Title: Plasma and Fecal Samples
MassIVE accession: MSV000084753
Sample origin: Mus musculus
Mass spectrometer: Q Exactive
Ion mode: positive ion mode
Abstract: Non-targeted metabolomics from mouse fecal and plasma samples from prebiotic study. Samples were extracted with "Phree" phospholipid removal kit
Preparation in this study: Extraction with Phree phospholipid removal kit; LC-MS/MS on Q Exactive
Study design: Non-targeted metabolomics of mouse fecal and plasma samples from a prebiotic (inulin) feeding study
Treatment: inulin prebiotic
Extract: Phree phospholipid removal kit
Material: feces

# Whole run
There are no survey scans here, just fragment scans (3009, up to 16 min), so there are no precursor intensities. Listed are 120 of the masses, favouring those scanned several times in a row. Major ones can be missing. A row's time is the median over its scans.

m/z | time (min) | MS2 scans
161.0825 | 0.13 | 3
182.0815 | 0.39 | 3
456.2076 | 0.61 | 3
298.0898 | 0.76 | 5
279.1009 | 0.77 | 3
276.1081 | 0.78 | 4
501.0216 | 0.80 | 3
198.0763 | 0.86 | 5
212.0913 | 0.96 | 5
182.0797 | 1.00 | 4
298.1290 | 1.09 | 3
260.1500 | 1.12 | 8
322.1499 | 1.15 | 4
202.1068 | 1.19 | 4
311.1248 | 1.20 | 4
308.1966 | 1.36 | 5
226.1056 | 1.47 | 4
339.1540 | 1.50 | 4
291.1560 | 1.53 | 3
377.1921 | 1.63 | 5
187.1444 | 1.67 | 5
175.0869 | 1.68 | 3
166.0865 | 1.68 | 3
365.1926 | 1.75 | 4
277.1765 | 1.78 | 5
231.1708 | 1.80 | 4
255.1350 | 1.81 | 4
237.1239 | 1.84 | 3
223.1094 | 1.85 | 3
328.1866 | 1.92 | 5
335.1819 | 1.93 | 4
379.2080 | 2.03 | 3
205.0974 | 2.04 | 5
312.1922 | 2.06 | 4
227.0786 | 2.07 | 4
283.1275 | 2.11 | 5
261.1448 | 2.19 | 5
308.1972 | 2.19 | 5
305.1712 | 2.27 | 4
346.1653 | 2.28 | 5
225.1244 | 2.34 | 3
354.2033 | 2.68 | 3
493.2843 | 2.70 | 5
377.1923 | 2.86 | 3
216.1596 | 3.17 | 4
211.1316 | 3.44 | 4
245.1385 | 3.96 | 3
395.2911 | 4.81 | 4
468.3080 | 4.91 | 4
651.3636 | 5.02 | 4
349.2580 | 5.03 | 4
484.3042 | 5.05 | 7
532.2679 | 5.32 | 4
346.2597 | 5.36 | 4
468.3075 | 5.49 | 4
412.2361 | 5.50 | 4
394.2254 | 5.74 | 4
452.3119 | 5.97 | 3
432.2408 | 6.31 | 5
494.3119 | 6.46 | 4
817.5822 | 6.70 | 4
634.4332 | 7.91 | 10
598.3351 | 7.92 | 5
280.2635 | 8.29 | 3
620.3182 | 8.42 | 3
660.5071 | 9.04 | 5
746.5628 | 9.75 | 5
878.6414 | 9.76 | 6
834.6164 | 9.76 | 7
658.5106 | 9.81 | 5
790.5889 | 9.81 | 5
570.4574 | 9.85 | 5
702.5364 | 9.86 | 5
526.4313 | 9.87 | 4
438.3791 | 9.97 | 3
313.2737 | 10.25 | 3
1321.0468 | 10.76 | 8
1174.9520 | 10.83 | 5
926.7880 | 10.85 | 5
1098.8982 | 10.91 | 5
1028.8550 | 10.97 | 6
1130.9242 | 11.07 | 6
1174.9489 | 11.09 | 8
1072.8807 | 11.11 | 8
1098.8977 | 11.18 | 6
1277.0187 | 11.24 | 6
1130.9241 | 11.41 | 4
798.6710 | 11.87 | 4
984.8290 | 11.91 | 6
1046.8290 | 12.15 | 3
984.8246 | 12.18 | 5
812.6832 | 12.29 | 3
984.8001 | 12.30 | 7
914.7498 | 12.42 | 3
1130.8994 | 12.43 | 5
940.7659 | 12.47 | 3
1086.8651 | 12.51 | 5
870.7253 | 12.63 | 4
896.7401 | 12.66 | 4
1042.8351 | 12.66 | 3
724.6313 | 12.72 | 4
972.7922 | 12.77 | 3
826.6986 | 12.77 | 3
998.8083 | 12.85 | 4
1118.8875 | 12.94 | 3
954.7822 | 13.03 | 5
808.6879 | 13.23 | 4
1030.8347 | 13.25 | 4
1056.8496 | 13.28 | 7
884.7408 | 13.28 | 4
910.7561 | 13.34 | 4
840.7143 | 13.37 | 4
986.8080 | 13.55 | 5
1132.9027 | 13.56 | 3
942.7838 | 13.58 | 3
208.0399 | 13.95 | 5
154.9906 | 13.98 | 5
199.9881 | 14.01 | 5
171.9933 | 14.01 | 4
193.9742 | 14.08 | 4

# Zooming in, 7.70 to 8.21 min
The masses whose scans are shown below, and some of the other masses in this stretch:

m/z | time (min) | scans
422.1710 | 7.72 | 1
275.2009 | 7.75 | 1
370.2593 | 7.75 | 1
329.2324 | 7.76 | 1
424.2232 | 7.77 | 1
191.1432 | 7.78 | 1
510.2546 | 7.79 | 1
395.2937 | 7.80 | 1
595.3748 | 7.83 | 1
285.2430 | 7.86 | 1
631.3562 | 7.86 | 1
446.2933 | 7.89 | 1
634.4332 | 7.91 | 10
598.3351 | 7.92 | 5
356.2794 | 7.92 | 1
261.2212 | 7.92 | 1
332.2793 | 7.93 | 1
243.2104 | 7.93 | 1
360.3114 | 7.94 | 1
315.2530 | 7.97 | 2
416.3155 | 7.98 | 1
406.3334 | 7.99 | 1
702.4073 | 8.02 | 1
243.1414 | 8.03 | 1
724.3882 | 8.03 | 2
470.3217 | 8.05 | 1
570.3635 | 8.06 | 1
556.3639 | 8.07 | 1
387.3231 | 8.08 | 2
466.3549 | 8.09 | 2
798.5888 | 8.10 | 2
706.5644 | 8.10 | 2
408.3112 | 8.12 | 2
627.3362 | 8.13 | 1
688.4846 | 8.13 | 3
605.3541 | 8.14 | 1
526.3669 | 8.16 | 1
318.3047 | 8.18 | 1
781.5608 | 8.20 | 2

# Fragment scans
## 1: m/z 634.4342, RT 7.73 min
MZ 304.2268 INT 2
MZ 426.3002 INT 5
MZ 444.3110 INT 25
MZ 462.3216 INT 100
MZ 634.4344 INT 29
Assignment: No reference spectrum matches. Tentative formulas, best first: C36H60NO8+, score 0.16.

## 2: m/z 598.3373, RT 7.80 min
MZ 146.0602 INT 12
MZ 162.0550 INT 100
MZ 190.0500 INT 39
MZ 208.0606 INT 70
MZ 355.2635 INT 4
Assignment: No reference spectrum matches. Tentative formulas, best first: C34H48NO8+, score 0.81; C27H53NO11P+, score 0.10. If C34H48NO8+: peaks explained: 355.2635 C24H35O2+, 208.0606 C10H10NO4+, 190.0500 C10H8NO3+, 162.0550 C9H8NO2+, 146.0602 C9H8NO+.

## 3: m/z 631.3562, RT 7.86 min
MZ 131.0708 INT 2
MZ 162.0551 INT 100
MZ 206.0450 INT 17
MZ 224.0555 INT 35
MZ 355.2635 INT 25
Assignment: C34H51N2O9+; most likely C34H47NO9 as [M+NH4]+. No structure assigned. (p = 0.77). Class: Steroids and steroid derivatives.
Peaks:
162.0551: C9H8NO2+
206.0450: C10H8NO4+
224.0555: C10H10NO5+
355.2635: C24H35O2+

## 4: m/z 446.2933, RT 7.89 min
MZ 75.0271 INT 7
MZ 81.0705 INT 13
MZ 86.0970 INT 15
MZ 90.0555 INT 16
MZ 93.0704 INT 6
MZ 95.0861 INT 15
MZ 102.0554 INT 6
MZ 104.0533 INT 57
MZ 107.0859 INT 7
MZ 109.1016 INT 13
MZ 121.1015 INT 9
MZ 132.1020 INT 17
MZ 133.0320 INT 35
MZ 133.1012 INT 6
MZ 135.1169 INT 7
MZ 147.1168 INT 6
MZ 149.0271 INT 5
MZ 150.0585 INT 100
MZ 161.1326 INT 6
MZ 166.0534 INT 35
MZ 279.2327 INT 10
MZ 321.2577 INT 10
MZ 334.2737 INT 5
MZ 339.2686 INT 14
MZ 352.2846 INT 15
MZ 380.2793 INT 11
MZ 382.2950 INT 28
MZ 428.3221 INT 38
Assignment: C23H44NO5S+; most likely C23H43NO5S as [M+H]+. No structure assigned. (p = 0.92). Class: Carboxylic acids and derivatives.
Peaks:
75.0271: C3H7S+
81.0705: C6H9+
86.0970: C5H12N+
90.0555: C3H8NO2+
93.0704: C7H9+
95.0861: C7H11+
102.0554: C4H8NO2+
104.0533: C4H10NS+
107.0859: C8H11+
109.1016: C8H13+
121.1015: C9H13+
132.1020: C6H14NO2+
133.0320: C5H9O2S+
133.1012: C10H13+
135.1169: C10H15+
147.1168: C11H15+
149.0271: C5H9O3S+
150.0585: C5H12NO2S+
161.1326: C12H17+
166.0534: C5H12NO3S+
279.2327: C18H31O2+
334.2737: C21H36NO2+
352.2846: C21H38NO3+
380.2793: C22H38NO4+
382.2950: C22H40NO4+
Chance of each structure for C23H43NO5S [M+H]+:
CSCCC(NC(=O)CCCCCCCCCCCCCCCCC(=O)O)C(=O)O (in silico) (0.08)
CSCCC(NC(=O)CCCCCCCC1OC1CCCCCCCCO)C(=O)O (in silico) (0.08)
something else (0.84)

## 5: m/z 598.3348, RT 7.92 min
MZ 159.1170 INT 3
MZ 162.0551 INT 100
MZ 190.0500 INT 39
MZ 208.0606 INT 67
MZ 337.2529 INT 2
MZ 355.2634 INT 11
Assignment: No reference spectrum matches. Tentative formulas, best first: C27H53NO11P+, score 0.61. Top candidate: [M+H]+ of C27H52NO11P. If C27H53NO11P+: assigned ions: 355.2634 C24H35O2+, 208.0606 C10H10NO4+, 190.0500 C10H8NO3+, 162.0551 C9H8NO2+.

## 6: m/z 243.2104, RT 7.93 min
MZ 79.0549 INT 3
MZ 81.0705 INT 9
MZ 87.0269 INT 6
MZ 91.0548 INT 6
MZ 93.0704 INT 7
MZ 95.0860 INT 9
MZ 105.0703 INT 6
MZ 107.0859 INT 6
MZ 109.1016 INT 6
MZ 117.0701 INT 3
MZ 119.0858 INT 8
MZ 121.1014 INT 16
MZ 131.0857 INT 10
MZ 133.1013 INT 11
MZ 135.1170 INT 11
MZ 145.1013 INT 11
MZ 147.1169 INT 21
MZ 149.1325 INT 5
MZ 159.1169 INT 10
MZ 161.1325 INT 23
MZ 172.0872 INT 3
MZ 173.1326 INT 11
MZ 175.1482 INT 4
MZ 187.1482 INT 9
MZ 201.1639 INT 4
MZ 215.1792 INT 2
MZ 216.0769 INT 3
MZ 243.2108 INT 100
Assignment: Composition C18H27+; not identified further. (p = 1.00).
Peaks:
79.0549: C6H7+
81.0705: C6H9+
91.0548: C7H7+
93.0704: C7H9+
95.0860: C7H11+
105.0703: C8H9+
107.0859: C8H11+
109.1016: C8H13+
117.0701: C9H9+
119.0858: C9H11+
121.1014: C9H13+
131.0857: C10H11+
133.1013: C10H13+
135.1170: C10H15+
145.1013: C11H13+
147.1169: C11H15+
149.1325: C11H17+
159.1169: C12H15+
161.1325: C12H17+
173.1326: C13H17+
175.1482: C13H19+
187.1482: C14H19+
201.1639: C15H21+
215.1792: C16H23+
243.2108: C18H27+ (precursor)
Chance of each structure for C18H28O [M+H-H2O]+:
CCC=CCC=CCC=CC=CC(O)CC=CCC (in silico) (0.04)
CCC=CCC=CC=CC(O)CC=CCC=CCC (in silico) (0.03)
CCC=CCC=CCC=CCC=CC=CC(O)CC (in silico) (0.03)
something else (0.90)

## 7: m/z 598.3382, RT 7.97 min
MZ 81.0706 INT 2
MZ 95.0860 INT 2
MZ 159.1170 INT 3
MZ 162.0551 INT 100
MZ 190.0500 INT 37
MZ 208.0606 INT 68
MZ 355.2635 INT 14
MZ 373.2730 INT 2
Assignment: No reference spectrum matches. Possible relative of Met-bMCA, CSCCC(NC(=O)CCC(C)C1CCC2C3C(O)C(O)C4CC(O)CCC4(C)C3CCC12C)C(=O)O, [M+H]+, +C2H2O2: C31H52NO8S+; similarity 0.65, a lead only. Tentative formulas, best first: C34H48NO8+, score 0.72. If C34H48NO8+: fragments: 355.2635 C24H35O2+, 208.0606 C10H10NO4+, 190.0500 C10H8NO3+, 162.0551 C9H8NO2+.

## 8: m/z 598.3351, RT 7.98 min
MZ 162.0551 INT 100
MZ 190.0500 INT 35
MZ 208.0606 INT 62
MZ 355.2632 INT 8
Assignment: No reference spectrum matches. Tentative formulas, best first: C27H53NO11P+, score 0.66; C34H48NO8+, score 0.09. Top candidate: [M+H]+ of C27H52NO11P. If C27H53NO11P+: fragments: 208.0606 C10H10NO4+, 190.0500 C10H8NO3+, 162.0551 C9H8NO2+.

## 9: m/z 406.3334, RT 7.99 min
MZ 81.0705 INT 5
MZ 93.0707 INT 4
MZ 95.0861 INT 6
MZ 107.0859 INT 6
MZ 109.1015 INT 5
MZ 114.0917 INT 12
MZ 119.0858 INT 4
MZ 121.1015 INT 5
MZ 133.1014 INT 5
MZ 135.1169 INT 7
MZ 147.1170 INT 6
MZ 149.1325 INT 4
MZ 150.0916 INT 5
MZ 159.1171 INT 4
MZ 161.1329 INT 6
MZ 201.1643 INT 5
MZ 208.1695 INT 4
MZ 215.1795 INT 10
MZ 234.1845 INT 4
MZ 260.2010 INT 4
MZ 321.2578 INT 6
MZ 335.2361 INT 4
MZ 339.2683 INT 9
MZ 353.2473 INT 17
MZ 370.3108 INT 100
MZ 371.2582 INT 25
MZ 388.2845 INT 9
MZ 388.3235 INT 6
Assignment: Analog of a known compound (CC(CCC(=O)N(C)C)C1CCC2C3C(O)CC4CC(O)CCC4(C)C3CCC12C); mass difference -14.0157, -CH2. (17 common, 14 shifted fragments) That gives C25H43NO3 ([M+H]+). The scaffold is a hypothesis.
Peaks:
81.0705: C6H9+
93.0707: C7H9+
95.0861: C7H11+
107.0859: C8H11+
109.1015: C8H13+
114.0917: C6H12NO+
119.0858: C9H11+
121.1015: C9H13+
133.1014: C10H13+
135.1169: C10H15+
147.1170: C11H15+
149.1325: C11H17+
159.1171: C12H15+
161.1329: C12H17+
201.1643: C15H21+
208.1695: C13H22NO+
215.1795: C16H23+
234.1845: C15H24NO+
260.2010: C17H26NO+
321.2578: C24H33+
339.2683: C24H35O+
370.3108: C25H40NO+
388.3235: C25H42NO2+

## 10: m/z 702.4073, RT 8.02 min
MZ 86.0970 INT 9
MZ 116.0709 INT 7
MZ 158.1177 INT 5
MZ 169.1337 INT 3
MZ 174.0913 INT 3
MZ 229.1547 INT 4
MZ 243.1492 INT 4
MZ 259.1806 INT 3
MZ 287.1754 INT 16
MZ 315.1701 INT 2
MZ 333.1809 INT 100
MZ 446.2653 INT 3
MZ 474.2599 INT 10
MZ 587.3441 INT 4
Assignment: C36H56N5O9+; most likely C36H55N5O9 as [M+H]+. No structure assigned. (p = 0.74). Class: Carboxylic acids and derivatives.
Peaks:
86.0970: C5H12N+
116.0709: C5H10NO2+
158.1177: C8H16NO2+
229.1547: C11H21N2O3+
287.1754: C17H23N2O2+
333.1809: C18H25N2O4+
474.2599: C25H36N3O6+
587.3441: C31H47N4O7+

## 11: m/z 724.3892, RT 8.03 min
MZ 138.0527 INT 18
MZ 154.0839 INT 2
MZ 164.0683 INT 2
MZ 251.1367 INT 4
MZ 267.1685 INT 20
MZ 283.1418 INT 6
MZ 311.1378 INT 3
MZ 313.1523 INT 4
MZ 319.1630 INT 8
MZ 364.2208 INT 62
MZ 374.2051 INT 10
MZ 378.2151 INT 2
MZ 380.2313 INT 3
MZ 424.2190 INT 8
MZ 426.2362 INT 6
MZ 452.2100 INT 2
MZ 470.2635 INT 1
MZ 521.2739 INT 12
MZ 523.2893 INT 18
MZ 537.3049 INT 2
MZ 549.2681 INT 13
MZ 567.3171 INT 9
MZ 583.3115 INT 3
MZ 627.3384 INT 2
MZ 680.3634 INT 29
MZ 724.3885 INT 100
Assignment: Appears at about the same time as scan 10, and together they fit one molecule, C36H55N5O9, as [M+H]+ there and [M+Na]+ here. So this ion is probably C36H55N5NaO9+.
Peaks:
138.0527: C5H9NNaO2+
267.1685: C12H24N2NaO3+
311.1378: C16H20N2NaO3+
549.2681: C28H38N4NaO6+
724.3885: C36H55N5NaO9+ (precursor)

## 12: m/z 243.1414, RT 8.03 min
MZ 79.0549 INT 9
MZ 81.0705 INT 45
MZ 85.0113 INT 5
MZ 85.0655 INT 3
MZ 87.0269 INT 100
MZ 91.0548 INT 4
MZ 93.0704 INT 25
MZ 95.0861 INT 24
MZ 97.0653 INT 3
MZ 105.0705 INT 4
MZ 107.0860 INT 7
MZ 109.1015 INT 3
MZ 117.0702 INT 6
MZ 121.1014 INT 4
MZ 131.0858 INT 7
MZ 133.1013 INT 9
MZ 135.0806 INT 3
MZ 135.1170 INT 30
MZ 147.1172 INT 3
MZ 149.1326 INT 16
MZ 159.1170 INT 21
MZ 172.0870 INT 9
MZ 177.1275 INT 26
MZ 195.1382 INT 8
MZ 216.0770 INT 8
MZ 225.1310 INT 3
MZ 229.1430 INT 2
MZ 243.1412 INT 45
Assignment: Composition C13H23O2S+; not identified further. (p = 0.96).
Peaks:
79.0549: C6H7+
81.0705: C6H9+
85.0113: C4H5S+
87.0269: C4H7S+
91.0548: C7H7+
93.0704: C7H9+
95.0861: C7H11+
105.0705: C8H9+
107.0860: C8H11+
117.0702: C9H9+
131.0858: C10H11+
133.1013: C10H13+
135.1170: C10H15+
149.1326: C11H17+
159.1170: C12H15+
177.1275: C12H17O+
195.1382: C12H19O2+
243.1412: C13H23O2S+ (precursor)

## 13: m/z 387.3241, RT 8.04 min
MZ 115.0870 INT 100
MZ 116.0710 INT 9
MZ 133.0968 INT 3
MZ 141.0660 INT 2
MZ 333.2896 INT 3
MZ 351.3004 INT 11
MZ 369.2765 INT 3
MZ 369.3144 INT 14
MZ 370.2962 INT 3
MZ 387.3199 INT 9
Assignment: Tentatively 3-hydroxyhexadecanoyl ornithine, CCCCCCCCCCCCCC(O)CC(=O)NC(CCCN)C(=O)O or a related isomer (C21H42N2O4, [M+H]+). (p = 0.62). Class: Carboxylic acids and derivatives.
Peaks:
115.0870: C5H11N2O+
116.0710: C5H10NO2+
351.3004: C21H39N2O2+
387.3199: C21H43N2O4+ (precursor)

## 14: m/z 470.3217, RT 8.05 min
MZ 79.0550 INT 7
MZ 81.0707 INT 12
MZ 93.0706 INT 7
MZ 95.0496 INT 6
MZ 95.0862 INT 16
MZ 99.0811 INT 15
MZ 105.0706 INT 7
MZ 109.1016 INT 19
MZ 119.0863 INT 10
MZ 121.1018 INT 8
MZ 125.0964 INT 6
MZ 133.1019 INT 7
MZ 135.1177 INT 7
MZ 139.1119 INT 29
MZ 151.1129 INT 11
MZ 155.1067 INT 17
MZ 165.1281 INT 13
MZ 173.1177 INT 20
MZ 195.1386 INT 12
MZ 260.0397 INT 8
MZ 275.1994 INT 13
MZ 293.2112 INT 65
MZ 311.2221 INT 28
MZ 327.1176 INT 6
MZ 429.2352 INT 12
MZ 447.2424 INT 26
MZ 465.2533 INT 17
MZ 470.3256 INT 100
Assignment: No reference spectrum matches. Tentative formulas, best first: C24H44N3O6+, score 0.21. Small ions: 173.1177 C9H17O3+, 165.1281 C11H17O+, 135.1177 C10H15+, 133.1019 C10H13+, 125.0964 C8H13O+, 121.1018 C9H13+, 119.0863 C9H11+, 109.1016 C8H13+, 105.0706 C8H9+, 99.0811 C6H11O+, 95.0862 C7H11+, 95.0496 C6H7O+, 93.0706 C7H9+, 81.0707 C6H9+, 79.0550 C6H7+.

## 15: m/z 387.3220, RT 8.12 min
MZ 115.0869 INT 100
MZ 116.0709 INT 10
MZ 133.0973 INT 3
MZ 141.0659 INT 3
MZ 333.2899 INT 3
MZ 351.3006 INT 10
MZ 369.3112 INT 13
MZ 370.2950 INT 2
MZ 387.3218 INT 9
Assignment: Composition C21H43N2O4+; not identified further. (p = 1.00). Class: Carboxylic acids and derivatives.
Peaks:
115.0869: C5H11N2O+
116.0709: C5H10NO2+
351.3006: C21H39N2O2+
369.3112: C21H41N2O3+
387.3218: C21H43N2O4+ (precursor)

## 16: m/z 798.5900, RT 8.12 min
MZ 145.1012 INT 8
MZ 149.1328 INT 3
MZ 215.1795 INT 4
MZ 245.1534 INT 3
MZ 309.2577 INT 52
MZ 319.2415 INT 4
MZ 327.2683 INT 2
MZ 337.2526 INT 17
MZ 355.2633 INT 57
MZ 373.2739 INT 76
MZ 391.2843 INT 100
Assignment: [2M+NH4]+ of C24H38O4; probably 12-Ketolithocholic acid, CC(CCC(=O)O)C1CCC2C3CCC4CC(O)CCC4(C)C3CC(=O)C12C or a near isomer. Another ion of the same compound would help confirm this. (p = 0.74).
Peaks:
145.1012: C11H13+
309.2577: C23H33+
337.2526: C24H33O+
355.2633: C24H35O2+
373.2739: C24H37O3+
391.2843: C24H39O4+

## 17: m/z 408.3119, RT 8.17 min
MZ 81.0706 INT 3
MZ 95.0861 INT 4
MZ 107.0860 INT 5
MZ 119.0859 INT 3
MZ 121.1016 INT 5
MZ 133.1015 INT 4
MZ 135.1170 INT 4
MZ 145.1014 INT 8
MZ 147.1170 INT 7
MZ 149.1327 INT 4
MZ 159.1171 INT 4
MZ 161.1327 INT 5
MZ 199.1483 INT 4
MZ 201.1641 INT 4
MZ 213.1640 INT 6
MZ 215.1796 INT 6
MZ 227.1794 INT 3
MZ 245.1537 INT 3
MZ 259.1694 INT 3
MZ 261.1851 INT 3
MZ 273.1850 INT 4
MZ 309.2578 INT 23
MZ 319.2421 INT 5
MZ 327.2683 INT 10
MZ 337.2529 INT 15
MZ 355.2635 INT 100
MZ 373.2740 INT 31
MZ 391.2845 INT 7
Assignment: Elutes with scan 16, and together they fit one molecule, C24H38O4, as [2M+NH4]+ there and [M+NH4]+ here. Tentatively 12-Ketolithocholic acid, CC(CCC(=O)O)C1CCC2C3CCC4CC(O)CCC4(C)C3CC(=O)C12C (C24H38O4, [M+NH4]+). (p = 0.56). Class: Steroids and steroid derivatives.
Peaks:
107.0860: C8H11+
121.1016: C9H13+
145.1014: C11H13+
147.1170: C11H15+
149.1327: C11H17+
161.1327: C12H17+
213.1640: C16H21+
215.1796: C16H23+
309.2578: C23H33+
319.2421: C24H31+
327.2683: C23H35O+
337.2529: C24H33O+
355.2635: C24H35O2+
373.2740: C24H37O3+
391.2845: C24H39O4+
Chance of each structure for C24H38O4 [M+NH4]+:
12-Ketolithocholic acid, CC(CCC(=O)O)C1CCC2C3CCC4CC(O)CCC4(C)C3CC(=O)C12C (0.56)
7beta-Hydroxy-12-oxo-5beta-cholan-24-oic Acid, CC(CCC(=O)O)C1CCC2C3C(O)CC4CCCCC4(C)C3CC(=O)C12C (0.07)
3a,7k-chenodeoxy-cholic-acid, CC(CCC(=O)O)C1CCC2C3C(=O)CC4CC(O)CCC4(C)C3CCC12C (0.06)
something else (0.31)

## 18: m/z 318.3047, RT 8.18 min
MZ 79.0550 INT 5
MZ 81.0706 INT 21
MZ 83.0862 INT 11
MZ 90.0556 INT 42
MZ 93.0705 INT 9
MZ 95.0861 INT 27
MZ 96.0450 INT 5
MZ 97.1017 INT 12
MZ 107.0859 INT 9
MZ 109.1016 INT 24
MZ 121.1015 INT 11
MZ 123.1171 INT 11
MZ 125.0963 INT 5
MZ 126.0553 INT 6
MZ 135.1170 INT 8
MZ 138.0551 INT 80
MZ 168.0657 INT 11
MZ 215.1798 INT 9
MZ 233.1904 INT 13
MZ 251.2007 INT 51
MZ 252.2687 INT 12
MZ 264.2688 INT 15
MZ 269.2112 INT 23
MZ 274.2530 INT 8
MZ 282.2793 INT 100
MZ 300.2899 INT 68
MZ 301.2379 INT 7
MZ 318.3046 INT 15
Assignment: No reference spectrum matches. No confident formula. Small ions: 109.1016 C8H13+, 107.0859 C8H11+, 97.1017 C7H13+, 95.0861 C7H11+, 93.0705 C7H9+, 90.0556 C3H8NO2+, 83.0862 C6H11+, 81.0706 C6H9+, 79.0550 C6H7+.

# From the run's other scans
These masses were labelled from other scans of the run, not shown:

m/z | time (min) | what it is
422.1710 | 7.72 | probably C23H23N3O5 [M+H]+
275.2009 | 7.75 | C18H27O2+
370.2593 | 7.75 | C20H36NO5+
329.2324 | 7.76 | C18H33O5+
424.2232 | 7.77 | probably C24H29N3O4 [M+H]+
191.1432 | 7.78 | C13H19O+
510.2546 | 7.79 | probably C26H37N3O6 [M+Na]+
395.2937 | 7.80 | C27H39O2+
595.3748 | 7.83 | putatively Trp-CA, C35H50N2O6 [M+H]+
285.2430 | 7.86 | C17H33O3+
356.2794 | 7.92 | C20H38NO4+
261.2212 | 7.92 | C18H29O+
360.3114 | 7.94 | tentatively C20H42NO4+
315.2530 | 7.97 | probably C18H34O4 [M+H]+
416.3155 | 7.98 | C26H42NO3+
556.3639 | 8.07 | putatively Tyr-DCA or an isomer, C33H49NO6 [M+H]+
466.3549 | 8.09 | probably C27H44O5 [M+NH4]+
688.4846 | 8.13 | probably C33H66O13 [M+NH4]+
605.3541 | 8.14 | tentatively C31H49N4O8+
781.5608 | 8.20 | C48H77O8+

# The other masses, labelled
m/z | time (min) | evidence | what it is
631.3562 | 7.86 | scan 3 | probably C34H47NO9 [M+NH4]+
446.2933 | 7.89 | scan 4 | probably C23H43NO5S [M+H]+
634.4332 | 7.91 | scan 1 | not assigned
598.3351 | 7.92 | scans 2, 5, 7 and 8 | not assigned
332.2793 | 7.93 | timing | probably [M+NH4]+ of the molecule that gives 315.2530 (C18H34O4)
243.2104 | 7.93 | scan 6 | C18H27+
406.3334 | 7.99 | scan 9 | probably C25H43NO3 [M+H]+
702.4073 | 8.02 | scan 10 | probably C36H55N5O9 [M+H]+
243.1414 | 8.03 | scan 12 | C13H23O2S+
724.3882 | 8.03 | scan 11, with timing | probably [M+Na]+ of the molecule that gives 702.4073 (C36H55N5O9)
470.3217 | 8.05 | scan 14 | not assigned
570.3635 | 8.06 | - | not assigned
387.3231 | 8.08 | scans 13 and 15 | tentatively 3-hydroxyhexadecanoyl ornithine or an isomer, C21H42N2O4 [M+H]+
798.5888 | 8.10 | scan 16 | likely 12-Ketolithocholic acid or an isomer, C24H38O4 [2M+NH4]+
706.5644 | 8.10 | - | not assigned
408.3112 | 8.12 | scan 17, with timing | probably [M+NH4]+ of the molecule that gives 798.5888 (likely 12-Ketolithocholic acid or an isomer)
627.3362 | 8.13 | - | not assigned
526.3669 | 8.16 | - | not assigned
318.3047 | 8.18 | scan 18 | not assigned

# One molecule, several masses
- At 7.97 min, 2 masses probably come from one molecule, C18H34O4: 315.2530 [M+H]+ and 332.2793 [M+NH4]+.
- At 8.02 min, 2 masses probably come from one molecule, C36H55N5O9: 702.4073 [M+H]+ and 724.3882 [M+Na]+.
- At 8.10 min, 2 masses probably come from one molecule, likely 12-Ketolithocholic acid or an isomer (C24H38O4): 798.5888 [2M+NH4]+ and 408.3112 [M+NH4]+.